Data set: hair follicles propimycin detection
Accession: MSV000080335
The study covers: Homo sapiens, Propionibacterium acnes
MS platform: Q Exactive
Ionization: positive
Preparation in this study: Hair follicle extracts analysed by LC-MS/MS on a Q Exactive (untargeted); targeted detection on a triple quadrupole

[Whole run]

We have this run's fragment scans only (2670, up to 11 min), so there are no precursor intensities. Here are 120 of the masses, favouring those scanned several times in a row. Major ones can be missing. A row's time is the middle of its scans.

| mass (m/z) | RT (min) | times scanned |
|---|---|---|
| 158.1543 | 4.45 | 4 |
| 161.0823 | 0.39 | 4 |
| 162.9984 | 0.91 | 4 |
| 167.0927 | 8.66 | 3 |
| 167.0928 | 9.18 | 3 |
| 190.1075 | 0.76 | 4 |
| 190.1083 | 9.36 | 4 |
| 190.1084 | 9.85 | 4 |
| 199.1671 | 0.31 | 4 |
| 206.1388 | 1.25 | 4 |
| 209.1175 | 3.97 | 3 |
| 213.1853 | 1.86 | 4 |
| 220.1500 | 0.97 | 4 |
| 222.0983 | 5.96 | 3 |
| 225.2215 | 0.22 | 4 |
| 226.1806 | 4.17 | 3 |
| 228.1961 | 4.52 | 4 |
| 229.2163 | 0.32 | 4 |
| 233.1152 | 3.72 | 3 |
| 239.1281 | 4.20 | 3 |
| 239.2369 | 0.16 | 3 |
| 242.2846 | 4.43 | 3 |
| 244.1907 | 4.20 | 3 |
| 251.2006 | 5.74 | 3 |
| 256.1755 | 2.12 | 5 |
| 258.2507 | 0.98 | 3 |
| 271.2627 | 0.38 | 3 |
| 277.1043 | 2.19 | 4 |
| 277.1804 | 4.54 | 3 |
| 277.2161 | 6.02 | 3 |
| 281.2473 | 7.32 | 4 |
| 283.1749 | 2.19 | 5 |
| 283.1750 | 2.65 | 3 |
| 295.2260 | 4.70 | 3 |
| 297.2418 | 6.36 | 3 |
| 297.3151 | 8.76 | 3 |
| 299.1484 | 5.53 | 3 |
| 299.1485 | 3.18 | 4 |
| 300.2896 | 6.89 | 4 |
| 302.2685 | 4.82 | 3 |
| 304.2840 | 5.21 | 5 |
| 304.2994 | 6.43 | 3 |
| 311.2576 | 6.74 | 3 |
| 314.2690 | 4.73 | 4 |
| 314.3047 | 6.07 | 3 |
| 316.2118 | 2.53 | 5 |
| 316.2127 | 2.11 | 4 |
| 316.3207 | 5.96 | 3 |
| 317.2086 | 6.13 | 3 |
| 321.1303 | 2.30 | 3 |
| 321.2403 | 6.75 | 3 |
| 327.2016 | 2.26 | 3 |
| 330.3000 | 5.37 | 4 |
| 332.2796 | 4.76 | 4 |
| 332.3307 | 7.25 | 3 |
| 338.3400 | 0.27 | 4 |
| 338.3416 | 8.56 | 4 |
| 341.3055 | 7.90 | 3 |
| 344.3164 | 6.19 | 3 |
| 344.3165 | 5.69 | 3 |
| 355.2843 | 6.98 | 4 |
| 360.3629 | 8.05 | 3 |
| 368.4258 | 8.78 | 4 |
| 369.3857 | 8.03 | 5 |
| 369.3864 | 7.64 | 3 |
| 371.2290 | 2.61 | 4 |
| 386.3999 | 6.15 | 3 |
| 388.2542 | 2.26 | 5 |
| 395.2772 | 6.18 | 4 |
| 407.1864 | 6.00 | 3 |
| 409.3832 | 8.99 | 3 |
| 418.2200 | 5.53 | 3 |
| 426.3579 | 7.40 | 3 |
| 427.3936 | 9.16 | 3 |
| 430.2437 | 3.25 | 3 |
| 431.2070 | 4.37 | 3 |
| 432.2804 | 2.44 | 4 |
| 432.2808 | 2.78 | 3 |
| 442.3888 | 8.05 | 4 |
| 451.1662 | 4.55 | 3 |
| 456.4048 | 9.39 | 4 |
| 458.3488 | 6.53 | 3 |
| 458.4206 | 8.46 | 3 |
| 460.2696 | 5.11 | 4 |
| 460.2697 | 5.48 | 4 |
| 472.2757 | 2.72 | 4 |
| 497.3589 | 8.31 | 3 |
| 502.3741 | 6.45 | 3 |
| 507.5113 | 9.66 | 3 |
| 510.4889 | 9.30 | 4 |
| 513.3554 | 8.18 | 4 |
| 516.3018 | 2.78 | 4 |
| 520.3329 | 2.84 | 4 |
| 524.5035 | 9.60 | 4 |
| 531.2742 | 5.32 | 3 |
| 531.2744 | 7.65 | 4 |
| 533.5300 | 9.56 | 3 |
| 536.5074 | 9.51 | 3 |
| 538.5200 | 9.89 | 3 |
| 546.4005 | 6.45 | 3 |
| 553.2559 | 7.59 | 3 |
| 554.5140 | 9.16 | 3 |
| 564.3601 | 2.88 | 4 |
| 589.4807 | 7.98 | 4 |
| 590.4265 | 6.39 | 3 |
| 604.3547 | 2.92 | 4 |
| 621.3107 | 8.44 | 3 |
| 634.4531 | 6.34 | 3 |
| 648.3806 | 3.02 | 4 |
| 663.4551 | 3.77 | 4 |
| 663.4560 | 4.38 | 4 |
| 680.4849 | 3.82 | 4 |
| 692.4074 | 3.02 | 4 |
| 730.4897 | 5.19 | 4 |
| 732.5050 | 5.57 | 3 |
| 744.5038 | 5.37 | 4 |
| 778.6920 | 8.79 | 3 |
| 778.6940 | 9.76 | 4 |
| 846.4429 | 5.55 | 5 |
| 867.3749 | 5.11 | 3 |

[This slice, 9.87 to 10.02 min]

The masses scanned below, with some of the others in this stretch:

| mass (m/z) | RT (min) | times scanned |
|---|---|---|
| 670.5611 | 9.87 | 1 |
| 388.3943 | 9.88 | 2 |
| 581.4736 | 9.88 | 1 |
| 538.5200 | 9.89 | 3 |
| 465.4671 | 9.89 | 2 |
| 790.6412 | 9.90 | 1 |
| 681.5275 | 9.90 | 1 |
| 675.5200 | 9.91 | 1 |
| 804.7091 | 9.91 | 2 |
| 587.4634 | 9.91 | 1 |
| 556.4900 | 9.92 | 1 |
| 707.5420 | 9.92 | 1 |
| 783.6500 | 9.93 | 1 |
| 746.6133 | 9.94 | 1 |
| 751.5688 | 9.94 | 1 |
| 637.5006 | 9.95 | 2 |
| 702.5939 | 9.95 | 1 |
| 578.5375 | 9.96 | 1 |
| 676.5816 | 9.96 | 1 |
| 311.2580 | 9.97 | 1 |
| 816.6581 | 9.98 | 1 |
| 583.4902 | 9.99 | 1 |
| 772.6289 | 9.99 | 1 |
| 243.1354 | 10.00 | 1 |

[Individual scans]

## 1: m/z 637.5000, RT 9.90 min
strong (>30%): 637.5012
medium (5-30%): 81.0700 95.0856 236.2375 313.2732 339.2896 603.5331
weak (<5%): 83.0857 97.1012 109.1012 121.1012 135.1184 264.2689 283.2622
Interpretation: By mass alone: 109.1012 C8H13+, 97.1012 C7H13+, 95.0856 C7H11+, 83.0857 C6H11+, 81.0700 C6H9+. No formula scored well. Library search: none.

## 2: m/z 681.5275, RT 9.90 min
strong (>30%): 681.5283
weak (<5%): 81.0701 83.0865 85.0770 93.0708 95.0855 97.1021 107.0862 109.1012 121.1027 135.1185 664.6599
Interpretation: By mass alone: 109.1012 C8H13+, 97.1021 C7H13+, 95.0855 C7H11+, 83.0865 C6H11+, 81.0701 C6H9+. No formula scored well. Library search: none.

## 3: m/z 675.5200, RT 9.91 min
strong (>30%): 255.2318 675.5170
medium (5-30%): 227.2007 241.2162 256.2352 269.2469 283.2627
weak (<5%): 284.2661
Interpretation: Candidate ion formulas, none certain: C41H71O7+ 0.80. The first would be C41H70O7 as [M+H]+. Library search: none.

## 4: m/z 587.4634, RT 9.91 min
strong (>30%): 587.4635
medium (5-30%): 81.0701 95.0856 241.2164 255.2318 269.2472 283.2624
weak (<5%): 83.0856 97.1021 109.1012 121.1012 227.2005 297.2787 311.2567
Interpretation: Tentative composition C35H64NaO5+.

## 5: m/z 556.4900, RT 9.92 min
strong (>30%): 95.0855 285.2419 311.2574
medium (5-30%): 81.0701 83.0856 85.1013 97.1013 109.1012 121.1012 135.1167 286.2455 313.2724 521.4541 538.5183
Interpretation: Fragment formulas: 311.2574 C19H35O3+, 285.2419 C17H33O3+. C33H66NO5+; most likely C33H62O5 as [M+NH4]+. No structure assigned. Estimated probability 0.98. Class: Glycerolipids.

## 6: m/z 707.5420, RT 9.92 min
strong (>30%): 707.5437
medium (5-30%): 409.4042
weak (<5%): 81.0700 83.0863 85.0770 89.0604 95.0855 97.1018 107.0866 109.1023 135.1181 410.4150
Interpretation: By mass alone: 95.0855 C7H11+, 89.0604 C4H9O2+, 85.0770 C4H9N2+, 83.0863 C6H11+, 81.0700 C6H9+. No formula scored well. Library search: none.

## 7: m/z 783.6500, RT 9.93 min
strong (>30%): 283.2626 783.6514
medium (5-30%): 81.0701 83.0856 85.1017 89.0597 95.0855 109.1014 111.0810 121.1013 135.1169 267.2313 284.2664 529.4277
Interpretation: Tentative composition C48H88NaO6+.

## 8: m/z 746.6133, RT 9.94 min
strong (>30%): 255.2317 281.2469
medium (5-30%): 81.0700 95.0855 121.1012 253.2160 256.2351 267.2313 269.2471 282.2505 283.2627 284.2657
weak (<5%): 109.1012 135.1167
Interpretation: By mass alone: 95.0855 C7H11+, 81.0700 C6H9+. Candidate ion formulas, none certain: C42H84NO9+ 0.71. The first would be C42H83NO9 as [M+H]+. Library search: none.

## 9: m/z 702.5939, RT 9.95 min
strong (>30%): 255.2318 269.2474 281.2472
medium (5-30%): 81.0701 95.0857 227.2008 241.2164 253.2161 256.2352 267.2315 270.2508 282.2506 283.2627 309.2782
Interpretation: By mass alone: 95.0857 C7H11+, 81.0701 C6H9+. Candidate ion formulas, none certain: C44H81NO3P+ 0.09. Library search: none.

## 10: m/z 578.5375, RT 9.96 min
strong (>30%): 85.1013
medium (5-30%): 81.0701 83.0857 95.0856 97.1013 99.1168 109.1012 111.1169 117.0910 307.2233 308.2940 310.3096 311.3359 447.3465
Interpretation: Assigned product ions: 310.3096 C20H40NO+, 117.0910 C6H13O2+, 97.1013 C7H13+, 85.1013 C6H13+. Composition C33H72NO6+; not identified further. Estimated probability 0.98. Class: Organooxygen compounds.

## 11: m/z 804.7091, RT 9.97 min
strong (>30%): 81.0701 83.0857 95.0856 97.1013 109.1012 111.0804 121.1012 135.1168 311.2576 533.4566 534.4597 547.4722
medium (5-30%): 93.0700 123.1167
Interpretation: Assigned product ions: 533.4566 C34H61O4+, 95.0856 C7H11+, 81.0701 C6H9+. triacylglycerol; TG 47:3; C50H90O6; [M+NH4]+.

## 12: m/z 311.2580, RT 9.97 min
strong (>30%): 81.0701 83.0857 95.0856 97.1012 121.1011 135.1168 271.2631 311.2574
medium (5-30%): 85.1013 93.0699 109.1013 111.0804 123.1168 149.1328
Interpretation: Assigned ions: 95.0856 C7H11+, 83.0857 C6H11+. Composition C19H35O3+; not identified further. Estimated probability 1.00. Class: Glycerolipids. Possibly formed in the source.

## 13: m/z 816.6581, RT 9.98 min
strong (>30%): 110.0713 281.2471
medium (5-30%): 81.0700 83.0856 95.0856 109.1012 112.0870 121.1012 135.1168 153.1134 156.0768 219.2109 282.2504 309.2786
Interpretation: By mass alone: 109.1012 C8H13+, 95.0856 C7H11+, 83.0856 C6H11+, 81.0700 C6H9+. No formula scored well. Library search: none.

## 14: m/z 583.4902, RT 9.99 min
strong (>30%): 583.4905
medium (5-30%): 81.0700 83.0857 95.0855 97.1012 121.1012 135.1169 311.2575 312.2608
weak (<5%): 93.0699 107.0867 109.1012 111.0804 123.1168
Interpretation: By mass alone: 109.1012 C8H13+, 97.1012 C7H13+, 95.0855 C7H11+, 83.0857 C6H11+, 81.0700 C6H9+. No formula scored well. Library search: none.

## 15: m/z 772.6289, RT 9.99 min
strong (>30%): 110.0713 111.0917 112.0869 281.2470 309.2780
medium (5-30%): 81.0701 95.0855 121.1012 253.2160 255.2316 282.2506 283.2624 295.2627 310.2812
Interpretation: By mass alone: 111.0917 C6H11N2+, 95.0855 C7H11+, 81.0701 C6H9+. No formula scored well. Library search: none.

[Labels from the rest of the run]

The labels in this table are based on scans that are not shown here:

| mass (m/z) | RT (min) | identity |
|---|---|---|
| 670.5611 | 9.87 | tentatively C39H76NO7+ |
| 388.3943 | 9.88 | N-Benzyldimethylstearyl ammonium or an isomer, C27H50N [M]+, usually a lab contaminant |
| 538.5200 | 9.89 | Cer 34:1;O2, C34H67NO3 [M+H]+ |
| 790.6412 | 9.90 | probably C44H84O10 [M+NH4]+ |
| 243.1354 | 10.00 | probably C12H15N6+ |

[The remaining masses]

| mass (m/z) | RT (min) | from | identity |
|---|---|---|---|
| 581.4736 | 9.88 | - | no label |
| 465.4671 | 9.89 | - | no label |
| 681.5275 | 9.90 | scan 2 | no label |
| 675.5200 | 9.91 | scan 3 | no label |
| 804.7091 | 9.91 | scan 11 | TG 47:3, C50H90O6 [M+NH4]+ |
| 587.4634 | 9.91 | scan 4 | tentatively C35H64NaO5+ |
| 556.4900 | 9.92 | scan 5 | probably C33H62O5 [M+NH4]+ |
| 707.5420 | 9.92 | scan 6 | no label |
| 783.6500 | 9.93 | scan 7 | tentatively C48H88NaO6+ |
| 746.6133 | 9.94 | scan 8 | no label |
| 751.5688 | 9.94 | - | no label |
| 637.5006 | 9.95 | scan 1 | no label |
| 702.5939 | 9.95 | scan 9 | no label |
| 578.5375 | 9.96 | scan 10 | C33H72NO6+ |
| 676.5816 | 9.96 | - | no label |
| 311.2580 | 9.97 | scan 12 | C19H35O3+ |
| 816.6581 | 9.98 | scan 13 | no label |
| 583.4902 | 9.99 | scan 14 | no label |
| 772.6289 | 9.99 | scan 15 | no label |